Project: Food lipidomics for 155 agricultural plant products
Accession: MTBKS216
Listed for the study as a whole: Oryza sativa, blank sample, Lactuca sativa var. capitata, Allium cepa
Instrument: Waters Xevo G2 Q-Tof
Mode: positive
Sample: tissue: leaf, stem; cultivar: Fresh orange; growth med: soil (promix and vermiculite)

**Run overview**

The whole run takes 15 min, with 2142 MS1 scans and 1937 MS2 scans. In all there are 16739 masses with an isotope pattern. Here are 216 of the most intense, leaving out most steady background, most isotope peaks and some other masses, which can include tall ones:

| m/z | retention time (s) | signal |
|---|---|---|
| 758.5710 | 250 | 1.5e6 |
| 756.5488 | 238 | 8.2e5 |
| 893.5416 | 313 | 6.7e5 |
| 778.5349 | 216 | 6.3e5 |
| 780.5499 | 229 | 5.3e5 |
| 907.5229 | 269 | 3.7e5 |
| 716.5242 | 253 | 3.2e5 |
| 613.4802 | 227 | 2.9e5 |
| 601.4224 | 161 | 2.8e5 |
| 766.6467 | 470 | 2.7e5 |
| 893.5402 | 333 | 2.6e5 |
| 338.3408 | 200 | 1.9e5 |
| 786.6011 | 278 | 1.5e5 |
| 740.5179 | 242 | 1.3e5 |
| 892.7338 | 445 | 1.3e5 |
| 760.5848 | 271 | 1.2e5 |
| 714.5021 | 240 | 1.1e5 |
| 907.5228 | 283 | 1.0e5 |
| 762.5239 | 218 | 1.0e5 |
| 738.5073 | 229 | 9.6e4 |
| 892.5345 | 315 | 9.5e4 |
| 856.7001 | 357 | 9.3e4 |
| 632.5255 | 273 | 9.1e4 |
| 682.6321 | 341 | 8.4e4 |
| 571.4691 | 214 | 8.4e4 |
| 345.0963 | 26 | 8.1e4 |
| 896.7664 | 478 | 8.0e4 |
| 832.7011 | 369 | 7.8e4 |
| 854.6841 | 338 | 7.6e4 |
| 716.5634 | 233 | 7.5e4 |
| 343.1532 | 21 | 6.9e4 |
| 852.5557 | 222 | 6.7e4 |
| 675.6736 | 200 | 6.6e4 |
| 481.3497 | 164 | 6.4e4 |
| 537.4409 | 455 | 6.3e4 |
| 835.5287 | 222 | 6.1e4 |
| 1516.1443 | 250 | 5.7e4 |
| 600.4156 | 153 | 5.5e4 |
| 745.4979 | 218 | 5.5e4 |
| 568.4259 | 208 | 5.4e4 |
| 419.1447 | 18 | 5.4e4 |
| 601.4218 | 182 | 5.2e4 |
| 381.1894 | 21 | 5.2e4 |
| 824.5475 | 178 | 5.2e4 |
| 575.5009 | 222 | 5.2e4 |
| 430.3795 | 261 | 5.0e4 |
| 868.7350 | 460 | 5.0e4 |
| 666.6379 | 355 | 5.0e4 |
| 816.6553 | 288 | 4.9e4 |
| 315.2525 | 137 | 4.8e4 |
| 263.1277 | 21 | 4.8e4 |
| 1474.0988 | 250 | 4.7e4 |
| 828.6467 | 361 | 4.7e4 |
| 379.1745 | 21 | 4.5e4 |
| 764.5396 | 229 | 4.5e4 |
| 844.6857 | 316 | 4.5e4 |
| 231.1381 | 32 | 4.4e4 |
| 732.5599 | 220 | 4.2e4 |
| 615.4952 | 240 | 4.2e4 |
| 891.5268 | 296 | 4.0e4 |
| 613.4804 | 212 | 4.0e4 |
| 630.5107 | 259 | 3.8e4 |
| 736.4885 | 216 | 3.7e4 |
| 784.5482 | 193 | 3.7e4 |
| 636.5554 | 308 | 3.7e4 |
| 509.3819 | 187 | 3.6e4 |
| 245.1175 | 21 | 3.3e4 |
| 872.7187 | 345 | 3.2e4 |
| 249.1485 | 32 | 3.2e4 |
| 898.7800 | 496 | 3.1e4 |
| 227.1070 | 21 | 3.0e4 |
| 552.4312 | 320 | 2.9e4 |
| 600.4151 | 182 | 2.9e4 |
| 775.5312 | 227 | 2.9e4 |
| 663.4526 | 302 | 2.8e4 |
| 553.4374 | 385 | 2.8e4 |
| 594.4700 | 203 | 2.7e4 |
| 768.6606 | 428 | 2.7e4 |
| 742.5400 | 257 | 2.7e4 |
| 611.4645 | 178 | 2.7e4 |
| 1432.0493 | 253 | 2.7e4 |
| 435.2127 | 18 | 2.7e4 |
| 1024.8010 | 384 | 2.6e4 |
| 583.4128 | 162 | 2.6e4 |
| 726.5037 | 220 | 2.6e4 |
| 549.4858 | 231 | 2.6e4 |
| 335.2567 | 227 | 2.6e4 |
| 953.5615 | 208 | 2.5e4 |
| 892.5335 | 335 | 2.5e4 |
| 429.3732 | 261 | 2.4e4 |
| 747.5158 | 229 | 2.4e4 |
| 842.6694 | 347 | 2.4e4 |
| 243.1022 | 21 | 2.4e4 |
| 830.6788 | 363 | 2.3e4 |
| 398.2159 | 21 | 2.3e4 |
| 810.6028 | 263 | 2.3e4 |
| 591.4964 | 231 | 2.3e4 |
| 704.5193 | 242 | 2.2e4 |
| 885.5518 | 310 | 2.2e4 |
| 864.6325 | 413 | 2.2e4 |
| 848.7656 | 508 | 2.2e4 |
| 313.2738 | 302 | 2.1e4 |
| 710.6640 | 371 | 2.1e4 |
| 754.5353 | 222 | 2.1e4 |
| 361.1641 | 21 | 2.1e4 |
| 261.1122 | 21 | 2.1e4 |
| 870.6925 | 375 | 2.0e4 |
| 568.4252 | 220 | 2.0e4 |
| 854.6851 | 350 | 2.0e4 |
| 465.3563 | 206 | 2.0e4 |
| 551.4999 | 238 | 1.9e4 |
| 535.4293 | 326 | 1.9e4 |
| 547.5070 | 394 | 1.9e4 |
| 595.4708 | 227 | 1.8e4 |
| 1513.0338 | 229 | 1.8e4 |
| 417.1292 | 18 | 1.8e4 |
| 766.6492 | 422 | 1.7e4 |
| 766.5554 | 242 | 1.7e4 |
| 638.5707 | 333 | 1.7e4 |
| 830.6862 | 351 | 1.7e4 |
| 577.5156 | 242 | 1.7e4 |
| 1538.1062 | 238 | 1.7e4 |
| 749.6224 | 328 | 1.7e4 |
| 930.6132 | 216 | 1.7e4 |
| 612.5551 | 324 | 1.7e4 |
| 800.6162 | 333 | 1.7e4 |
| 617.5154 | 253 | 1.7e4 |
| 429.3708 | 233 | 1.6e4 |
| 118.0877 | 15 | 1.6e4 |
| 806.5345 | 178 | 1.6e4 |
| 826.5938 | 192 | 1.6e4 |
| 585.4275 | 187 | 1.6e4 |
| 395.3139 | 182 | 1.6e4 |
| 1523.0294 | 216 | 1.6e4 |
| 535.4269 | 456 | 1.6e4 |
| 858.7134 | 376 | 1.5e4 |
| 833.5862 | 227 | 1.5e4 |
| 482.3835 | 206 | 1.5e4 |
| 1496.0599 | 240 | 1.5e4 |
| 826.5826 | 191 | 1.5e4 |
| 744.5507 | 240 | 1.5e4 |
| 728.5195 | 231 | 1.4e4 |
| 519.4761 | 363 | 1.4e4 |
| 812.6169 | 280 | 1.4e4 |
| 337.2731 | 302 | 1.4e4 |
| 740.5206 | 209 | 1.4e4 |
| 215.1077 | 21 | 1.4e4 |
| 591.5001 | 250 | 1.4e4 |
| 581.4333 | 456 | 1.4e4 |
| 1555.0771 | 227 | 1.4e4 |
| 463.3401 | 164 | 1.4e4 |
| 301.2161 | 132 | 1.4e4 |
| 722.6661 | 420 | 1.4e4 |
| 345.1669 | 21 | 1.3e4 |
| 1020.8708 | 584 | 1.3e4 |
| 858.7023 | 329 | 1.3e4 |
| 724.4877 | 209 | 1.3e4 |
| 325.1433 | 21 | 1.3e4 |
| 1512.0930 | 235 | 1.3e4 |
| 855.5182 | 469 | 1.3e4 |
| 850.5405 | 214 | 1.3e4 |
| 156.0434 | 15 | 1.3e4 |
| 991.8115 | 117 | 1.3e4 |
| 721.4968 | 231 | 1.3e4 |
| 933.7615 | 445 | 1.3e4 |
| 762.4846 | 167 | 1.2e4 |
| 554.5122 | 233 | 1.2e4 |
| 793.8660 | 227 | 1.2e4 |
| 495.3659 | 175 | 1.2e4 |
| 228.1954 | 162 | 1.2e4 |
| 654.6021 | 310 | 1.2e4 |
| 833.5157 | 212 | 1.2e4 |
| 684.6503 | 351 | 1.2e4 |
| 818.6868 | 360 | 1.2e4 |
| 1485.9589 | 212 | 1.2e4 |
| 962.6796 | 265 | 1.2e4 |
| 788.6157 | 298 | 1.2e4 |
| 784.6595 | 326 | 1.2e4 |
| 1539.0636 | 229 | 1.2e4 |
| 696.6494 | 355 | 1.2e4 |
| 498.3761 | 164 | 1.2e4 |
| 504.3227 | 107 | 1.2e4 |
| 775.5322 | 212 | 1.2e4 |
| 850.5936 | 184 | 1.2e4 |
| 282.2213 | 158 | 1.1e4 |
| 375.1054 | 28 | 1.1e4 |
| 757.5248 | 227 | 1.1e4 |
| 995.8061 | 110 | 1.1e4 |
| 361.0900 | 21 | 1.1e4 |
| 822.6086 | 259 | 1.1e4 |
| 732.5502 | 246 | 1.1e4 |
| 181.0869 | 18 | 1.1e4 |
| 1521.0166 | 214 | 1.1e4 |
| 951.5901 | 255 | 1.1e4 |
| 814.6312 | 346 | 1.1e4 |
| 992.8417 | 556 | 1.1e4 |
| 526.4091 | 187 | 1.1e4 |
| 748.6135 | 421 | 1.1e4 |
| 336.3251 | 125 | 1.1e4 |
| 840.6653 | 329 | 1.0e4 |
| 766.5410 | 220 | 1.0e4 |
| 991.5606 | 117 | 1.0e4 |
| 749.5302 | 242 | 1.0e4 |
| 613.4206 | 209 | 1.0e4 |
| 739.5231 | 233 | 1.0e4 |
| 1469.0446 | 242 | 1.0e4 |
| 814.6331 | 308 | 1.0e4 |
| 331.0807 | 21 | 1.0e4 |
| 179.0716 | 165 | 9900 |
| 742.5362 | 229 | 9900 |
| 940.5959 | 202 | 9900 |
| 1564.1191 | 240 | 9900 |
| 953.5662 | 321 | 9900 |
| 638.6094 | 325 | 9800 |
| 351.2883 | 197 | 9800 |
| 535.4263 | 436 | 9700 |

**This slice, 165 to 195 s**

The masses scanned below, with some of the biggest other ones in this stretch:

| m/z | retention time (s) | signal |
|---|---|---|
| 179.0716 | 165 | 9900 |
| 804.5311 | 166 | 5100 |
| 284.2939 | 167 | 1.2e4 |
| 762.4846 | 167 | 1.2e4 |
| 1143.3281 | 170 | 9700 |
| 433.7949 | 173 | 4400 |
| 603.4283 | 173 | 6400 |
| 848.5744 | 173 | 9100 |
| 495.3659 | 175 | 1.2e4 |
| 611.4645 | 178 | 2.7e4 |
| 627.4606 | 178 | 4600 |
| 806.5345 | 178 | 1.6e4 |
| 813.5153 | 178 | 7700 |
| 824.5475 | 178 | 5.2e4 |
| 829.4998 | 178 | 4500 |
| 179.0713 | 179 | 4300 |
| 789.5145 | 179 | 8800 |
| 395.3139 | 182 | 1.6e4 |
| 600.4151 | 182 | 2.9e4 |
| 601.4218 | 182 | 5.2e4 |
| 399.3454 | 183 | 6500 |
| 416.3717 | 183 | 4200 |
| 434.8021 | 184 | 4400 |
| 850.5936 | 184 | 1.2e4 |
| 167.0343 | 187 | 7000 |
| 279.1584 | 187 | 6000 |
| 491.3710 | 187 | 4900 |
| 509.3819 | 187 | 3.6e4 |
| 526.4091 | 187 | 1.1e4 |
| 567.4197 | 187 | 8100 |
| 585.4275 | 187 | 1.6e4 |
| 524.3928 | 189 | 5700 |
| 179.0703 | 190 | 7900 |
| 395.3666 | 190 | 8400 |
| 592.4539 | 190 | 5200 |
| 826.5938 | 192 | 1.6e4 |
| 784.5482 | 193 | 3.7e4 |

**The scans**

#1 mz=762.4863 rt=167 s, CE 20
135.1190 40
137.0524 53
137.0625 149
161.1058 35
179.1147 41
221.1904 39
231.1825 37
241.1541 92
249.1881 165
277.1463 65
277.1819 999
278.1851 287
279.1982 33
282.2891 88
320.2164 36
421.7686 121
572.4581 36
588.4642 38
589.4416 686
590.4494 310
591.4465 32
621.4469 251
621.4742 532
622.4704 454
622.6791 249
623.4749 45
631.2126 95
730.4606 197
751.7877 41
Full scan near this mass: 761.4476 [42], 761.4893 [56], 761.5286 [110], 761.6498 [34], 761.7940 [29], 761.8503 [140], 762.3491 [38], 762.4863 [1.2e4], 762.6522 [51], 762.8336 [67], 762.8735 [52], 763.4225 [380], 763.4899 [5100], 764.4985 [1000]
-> Tentatively the lipid PE 34:3;O3 (C39H72NO11P, [M+H]+). (p = 0.55).
Peaks: m/z 730.4606 C38H69NO10P+ | m/z 622.4704 C36H64NO7+ | m/z 621.4742 C37H65O7+ | m/z 621.4469 C33H66O8P+ | m/z 590.4494 C32H65NO6P+ | m/z 241.1541 C10H26O4P+

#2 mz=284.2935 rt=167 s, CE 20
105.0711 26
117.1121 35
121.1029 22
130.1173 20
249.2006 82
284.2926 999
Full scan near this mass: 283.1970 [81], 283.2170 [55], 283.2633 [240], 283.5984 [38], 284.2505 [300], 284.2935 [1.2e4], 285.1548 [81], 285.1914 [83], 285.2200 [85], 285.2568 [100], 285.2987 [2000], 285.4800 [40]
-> Ion formula probably C18H38NO+.

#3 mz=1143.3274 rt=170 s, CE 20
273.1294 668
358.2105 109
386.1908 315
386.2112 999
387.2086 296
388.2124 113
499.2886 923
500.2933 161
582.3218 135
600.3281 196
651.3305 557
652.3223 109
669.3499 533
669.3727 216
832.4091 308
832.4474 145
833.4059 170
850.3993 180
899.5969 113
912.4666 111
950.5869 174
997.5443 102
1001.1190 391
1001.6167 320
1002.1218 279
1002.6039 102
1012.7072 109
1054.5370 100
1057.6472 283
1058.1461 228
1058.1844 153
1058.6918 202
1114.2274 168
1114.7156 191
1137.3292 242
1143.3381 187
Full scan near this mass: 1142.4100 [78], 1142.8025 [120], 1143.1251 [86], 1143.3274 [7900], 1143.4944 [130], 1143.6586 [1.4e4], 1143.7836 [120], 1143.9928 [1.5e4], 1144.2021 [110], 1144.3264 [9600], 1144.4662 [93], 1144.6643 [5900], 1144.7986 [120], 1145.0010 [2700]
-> Reads as multiply charged ion. This ion alone may not settle the call. (p = 0.90) The spectrum may be mixed.

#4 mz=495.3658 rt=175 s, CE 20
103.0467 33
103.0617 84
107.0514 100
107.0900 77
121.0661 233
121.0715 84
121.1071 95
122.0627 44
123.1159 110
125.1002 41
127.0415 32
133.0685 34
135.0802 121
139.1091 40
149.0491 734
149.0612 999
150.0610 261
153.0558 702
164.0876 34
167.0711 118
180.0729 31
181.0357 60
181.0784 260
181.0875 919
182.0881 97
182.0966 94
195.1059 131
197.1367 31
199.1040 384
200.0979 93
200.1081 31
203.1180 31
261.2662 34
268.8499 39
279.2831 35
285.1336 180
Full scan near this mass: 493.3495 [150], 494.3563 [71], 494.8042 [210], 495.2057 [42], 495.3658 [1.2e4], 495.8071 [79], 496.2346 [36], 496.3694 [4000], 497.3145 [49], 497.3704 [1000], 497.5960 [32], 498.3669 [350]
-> Ion formula probably C29H51O6+. (p = 0.60).
Ranked candidates for C29H50O6 [M+H]+: CCCCCCCC(C)CCCCCCCC(O)CC(=O)OCCCc1cc(O)c(O)c(OC)c1 (0.21) | CCCCCCC(C)CCCCCCCC(O)CC(=O)OCCCc1cc(O)c(OC)c(OC)c1 (0.04) | something else (0.75)
Peaks: m/z 285.1336 C14H21O6+ | m/z 181.0875 C10H13O3+ | m/z 167.0711 C9H11O3+ | m/z 153.0558 C8H9O3+ | m/z 149.0612 C9H9O2+ | m/z 135.0802 C9H11O+ | m/z 123.1159 C9H15+ | m/z 121.0661 C8H9O+

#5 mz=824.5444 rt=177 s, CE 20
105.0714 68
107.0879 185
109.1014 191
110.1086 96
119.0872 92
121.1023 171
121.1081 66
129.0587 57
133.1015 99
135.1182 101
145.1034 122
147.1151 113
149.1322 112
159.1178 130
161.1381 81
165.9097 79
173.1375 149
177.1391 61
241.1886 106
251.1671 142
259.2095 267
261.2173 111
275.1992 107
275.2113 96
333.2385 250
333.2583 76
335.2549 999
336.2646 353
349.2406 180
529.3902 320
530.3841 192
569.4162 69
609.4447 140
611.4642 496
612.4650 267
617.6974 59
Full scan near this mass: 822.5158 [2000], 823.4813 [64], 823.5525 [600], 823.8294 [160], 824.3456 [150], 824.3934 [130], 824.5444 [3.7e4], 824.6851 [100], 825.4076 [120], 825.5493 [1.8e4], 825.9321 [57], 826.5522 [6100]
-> Ion formula probably C45H79NO10P+. This ion alone may not settle the call. (p = 0.52).
Peaks: m/z 336.2646 C17H39NO3P+ | m/z 275.1992 C18H27O2+ | m/z 159.1178 C12H15+ | m/z 149.1322 C11H17+ | m/z 135.1182 C10H15+ | m/z 133.1015 C10H13+ | m/z 121.1023 C9H13+ | m/z 109.1014 C8H13+ | m/z 105.0714 C8H9+

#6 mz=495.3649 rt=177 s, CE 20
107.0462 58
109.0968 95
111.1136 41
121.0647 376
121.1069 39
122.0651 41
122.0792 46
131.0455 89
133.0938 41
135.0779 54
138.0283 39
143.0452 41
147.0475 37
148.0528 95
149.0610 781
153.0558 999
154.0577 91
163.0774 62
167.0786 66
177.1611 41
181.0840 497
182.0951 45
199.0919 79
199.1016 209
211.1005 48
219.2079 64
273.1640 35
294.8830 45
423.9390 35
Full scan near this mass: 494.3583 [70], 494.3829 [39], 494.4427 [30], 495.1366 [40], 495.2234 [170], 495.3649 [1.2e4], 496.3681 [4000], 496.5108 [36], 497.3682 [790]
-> C29H51O6+; most likely C29H50O6 as [M+H]+. No structure assigned. (p = 0.95). Likely class: Fatty Acyls.
Ranked candidates for C29H50O6 [M+H]+: CCCCCCCC(C)CCCCCCCC(O)CC(=O)OCCCc1cc(O)c(O)c(OC)c1 (0.43) | something else (0.57)
Peaks: m/z 153.0558 C8H9O3+ | m/z 149.0610 C9H9O2+ | m/z 121.0647 C8H9O+

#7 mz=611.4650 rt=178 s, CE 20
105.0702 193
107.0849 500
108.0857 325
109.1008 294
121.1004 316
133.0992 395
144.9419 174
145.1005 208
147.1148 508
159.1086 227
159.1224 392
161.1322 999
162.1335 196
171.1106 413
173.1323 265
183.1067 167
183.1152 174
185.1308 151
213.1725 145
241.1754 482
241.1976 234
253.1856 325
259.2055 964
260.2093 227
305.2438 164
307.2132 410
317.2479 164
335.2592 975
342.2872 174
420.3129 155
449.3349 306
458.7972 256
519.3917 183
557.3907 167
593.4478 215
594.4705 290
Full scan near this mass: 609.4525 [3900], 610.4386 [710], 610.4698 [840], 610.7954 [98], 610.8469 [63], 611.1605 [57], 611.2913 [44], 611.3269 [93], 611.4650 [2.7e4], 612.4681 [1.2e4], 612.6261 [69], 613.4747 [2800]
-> Appears at about the same time as scan 5, which has this ion among its fragments, so it may be a piece broken off in the ion source. Without that clue: Ion formula probably C39H63O5+.

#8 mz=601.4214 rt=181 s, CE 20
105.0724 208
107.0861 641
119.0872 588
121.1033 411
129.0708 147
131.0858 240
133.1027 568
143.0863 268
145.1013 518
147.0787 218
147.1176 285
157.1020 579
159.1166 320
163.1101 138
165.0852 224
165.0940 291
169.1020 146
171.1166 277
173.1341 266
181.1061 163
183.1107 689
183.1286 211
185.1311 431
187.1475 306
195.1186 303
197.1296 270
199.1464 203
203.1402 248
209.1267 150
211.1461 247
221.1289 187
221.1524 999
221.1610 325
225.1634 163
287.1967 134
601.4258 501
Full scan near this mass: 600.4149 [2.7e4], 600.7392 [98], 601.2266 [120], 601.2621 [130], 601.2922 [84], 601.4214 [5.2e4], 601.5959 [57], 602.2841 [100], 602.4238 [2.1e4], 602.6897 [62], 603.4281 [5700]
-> Composition C40H57O4+; not identified further. (p = 1.00). Likely class: Prenol lipids.
Peaks: m/z 601.4258 C40H57O4+ precursor | m/z 225.1634 C17H21+ | m/z 221.1524 C14H21O2+ | m/z 199.1464 C15H19+ | m/z 195.1186 C15H15+ | m/z 187.1475 C14H19+ | m/z 185.1311 C14H17+ | m/z 173.1341 C13H17+ | m/z 171.1166 C13H15+ | m/z 169.1020 C13H13+ | m/z 159.1166 C12H15+ | m/z 157.1020 C12H13+ | m/z 147.1176 C11H15+ | m/z 145.1013 C11H13+ | m/z 143.0863 C11H11+ | m/z 133.1027 C10H13+ | m/z 131.0858 C10H11+ | m/z 129.0708 C10H9+ | m/z 107.0861 C8H11+

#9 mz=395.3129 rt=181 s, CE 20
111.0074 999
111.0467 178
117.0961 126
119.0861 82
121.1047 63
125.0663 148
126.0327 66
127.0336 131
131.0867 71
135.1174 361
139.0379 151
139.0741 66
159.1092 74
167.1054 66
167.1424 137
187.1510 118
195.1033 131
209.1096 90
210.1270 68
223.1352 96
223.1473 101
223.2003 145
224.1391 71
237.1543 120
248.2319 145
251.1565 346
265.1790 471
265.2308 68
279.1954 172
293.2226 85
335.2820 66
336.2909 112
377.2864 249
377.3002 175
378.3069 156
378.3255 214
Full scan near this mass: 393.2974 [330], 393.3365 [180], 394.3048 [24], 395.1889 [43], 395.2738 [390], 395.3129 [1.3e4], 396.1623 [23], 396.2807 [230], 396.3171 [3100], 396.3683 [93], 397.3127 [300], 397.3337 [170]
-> Ion formula probably C24H43O4+. This scan alone may not settle the call.

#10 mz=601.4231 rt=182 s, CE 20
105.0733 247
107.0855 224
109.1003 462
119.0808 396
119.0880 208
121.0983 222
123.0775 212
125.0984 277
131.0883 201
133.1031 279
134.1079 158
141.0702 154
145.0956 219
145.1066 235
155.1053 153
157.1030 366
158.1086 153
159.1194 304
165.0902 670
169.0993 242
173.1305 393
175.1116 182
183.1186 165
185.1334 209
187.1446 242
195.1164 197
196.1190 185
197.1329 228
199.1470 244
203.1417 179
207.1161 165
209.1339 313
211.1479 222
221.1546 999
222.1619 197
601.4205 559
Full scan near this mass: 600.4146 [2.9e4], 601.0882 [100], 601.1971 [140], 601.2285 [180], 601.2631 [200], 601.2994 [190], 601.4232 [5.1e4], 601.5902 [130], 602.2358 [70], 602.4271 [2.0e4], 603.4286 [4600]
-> Composition C40H57O4+; not identified further. (p = 0.98). Likely class: Prenol lipids.
Peaks: m/z 601.4205 C40H57O4+ precursor | m/z 221.1546 C14H21O2+ | m/z 211.1479 C16H19+ | m/z 209.1339 C16H17+ | m/z 207.1161 C16H15+ | m/z 203.1417 C14H19O+ | m/z 199.1470 C15H19+ | m/z 197.1329 C15H17+ | m/z 195.1164 C15H15+ | m/z 185.1334 C14H17+ | m/z 175.1116 C12H15O+ | m/z 165.0902 C10H13O2+ | m/z 155.1053 C9H15O2+ | m/z 141.0702 C11H9+ | m/z 109.1003 C8H13+ | m/z 107.0855 C8H11+

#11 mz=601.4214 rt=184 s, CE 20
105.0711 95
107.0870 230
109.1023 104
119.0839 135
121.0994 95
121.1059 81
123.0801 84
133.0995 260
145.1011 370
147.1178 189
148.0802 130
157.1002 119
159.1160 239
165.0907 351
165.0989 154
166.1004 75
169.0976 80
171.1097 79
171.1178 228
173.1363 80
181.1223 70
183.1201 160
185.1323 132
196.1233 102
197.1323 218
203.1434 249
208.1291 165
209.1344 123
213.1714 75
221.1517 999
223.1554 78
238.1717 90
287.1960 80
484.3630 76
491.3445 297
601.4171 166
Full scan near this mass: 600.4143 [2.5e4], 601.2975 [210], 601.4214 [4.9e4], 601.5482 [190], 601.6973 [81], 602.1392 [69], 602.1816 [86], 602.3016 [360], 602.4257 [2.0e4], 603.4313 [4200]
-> Composition C40H57O4+; not identified further. (p = 1.00). Likely class: Prenol lipids.
Peaks: m/z 221.1517 C14H21O2+ | m/z 209.1344 C16H17+ | m/z 203.1434 C14H19O+ | m/z 197.1323 C15H17+ | m/z 185.1323 C14H17+ | m/z 181.1223 C11H17O2+ | m/z 171.1178 C13H15+ | m/z 165.0907 C10H13O2+ | m/z 159.1160 C12H15+ | m/z 157.1002 C12H13+ | m/z 147.1178 C11H15+ | m/z 145.1011 C11H13+ | m/z 123.0801 C8H11O+ | m/z 109.1023 C8H13+ | m/z 107.0870 C8H11+ | m/z 105.0711 C8H9+

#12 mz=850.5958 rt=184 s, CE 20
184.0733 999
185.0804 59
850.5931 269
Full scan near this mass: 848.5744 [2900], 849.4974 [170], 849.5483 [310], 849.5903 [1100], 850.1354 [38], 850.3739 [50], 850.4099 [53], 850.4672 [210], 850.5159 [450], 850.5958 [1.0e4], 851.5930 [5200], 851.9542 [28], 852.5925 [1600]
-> Probably PC 40:6;O, C48H84NO9P, as [M+H]+. (p = 0.72).
Peaks: m/z 850.5931 C48H85NO9P+ precursor | m/z 185.0804 C9H13O4+ | m/z 184.0733 C5H15NO4P+

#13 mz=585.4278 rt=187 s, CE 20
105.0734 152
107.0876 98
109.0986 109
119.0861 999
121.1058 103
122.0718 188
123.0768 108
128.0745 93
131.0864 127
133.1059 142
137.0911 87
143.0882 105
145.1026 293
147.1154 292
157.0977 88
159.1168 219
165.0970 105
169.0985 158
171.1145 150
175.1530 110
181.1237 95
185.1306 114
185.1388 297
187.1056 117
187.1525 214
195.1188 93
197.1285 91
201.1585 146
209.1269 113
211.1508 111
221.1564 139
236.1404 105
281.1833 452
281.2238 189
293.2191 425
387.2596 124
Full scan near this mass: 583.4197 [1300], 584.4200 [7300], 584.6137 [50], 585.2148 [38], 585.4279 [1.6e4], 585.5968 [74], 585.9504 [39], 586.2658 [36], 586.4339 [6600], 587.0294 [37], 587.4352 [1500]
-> Composition C40H57O3+; not identified further. Some main peaks are unassigned, so the spectrum may be mixed.

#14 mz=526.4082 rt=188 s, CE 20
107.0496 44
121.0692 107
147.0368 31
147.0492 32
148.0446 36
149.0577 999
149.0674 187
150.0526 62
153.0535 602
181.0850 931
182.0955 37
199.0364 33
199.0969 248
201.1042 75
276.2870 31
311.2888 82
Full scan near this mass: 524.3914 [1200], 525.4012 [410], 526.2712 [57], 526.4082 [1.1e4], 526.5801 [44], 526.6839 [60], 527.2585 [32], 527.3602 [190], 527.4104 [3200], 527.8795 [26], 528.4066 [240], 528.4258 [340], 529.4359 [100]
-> C30H56NO6+; most likely C30H52O6 as [M+NH4]+. No structure assigned. (p = 0.88). Likely class: Fatty Acyls. This ion alone may not settle the call.
Peaks: m/z 199.0969 C10H15O4+ | m/z 181.0850 C10H13O3+ | m/z 153.0535 C8H9O3+ | m/z 107.0496 C7H7O+

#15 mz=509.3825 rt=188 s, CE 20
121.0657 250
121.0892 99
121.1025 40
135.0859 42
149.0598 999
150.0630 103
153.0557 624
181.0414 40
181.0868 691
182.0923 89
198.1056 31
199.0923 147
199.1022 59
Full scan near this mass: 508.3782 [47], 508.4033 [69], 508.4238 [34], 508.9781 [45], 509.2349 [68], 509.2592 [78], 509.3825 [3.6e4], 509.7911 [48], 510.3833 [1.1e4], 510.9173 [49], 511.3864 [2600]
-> Appears at about the same time as scan 14, and the two masses fit one molecule, C30H52O6, as [M+NH4]+ there and [M+H]+ here. That would make the ion C30H53O6+.
Ranked candidates for C30H52O6 [M+H]+: CCCCCCCCCCCCCCCCCC(O)CC(=O)OCCCc1cc(O)c(O)c(OC)c1 (in silico) (0.12) | CCCCCCCC(C)CCCCCCCCC(O)CC(=O)OCCCc1cc(O)c(O)c(OC)c1 (in silico) (0.05) | something else (0.83)
Peaks: m/z 181.0868 C10H13O3+ | m/z 153.0557 C8H9O3+ | m/z 149.0598 C9H9O2+ | m/z 121.0657 C8H9O+

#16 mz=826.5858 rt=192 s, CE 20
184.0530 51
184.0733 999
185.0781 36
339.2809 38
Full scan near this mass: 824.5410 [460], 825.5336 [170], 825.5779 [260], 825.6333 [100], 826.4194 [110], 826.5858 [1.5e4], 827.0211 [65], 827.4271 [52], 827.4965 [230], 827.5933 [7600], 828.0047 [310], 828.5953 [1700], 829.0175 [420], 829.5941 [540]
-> Probably PC 38:4;O, C46H84NO9P, as [M+H]+. (p = 0.84).
Peaks: m/z 184.0733 C5H15NO4P+

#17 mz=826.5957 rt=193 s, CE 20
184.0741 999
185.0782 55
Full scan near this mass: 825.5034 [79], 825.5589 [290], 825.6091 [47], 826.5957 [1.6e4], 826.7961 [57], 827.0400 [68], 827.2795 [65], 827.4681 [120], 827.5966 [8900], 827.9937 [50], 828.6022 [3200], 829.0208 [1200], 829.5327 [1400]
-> C46H85NO9P+; most likely C46H84NO9P as [M+H]+. No structure assigned. (p = 0.84) Likely class: Glycerophospholipids.

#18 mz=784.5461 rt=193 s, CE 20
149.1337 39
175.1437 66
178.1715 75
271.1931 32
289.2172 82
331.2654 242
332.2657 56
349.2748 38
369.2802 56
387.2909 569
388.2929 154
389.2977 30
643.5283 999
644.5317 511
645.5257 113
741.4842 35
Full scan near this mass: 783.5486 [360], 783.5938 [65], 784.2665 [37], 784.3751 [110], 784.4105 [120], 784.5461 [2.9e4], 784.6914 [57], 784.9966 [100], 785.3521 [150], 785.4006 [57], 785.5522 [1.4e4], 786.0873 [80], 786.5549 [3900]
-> Ion formula probably C43H79NO9P+. (p = 0.82).
Peaks: m/z 643.5283 C41H71O5+ | m/z 387.2909 C25H39O3+ | m/z 369.2802 C25H37O2+ | m/z 331.2654 C22H35O2+ | m/z 289.2172 C19H29O2+

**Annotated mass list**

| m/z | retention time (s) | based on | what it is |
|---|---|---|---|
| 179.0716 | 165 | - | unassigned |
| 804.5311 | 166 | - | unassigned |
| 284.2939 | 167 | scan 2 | tentatively C18H38NO+ |
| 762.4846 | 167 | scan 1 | tentatively PE 34:3;O3, C39H72NO11P [M+H]+ |
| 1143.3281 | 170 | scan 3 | probably a multiply charged ion |
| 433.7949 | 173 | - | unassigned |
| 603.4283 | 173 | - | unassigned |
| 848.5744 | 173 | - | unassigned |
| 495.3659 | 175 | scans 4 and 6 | probably C29H50O6 [M+H]+ |
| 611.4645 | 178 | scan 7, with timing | C39H63O5+, probably an in-source fragment of the molecule that gives 824.5475 (tentatively C45H79NO10P+) |
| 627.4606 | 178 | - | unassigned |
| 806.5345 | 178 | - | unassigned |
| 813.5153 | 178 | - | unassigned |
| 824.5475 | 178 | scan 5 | tentatively C45H79NO10P+ |
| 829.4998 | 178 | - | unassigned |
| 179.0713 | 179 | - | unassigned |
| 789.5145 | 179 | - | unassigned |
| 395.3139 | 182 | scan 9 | tentatively C24H43O4+ |
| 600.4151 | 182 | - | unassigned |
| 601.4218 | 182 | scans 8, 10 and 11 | C40H57O4+ |
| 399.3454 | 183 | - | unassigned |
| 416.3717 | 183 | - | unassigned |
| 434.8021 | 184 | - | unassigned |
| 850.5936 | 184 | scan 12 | likely PC 40:6;O, C48H84NO9P [M+H]+ |
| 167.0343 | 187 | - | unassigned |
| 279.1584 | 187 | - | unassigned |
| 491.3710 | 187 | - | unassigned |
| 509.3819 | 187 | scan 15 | probably C30H52O6 [M+H]+ |
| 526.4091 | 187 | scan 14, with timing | probably [M+NH4]+ of the molecule that gives 509.3819 (C30H52O6) |
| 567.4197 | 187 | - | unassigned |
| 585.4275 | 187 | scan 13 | probably C40H57O3+ (the spectrum may be mixed) |
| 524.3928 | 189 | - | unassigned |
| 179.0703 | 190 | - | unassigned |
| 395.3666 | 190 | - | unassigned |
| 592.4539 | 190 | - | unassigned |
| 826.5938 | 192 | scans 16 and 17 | likely PC 38:4;O, C46H84NO9P [M+H]+ |
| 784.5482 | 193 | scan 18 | tentatively C43H79NO9P+ |

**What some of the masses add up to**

- At 187 s, 2 masses probably come from one molecule, C30H52O6: 509.3819 [M+H]+ and 526.4091 [M+NH4]+.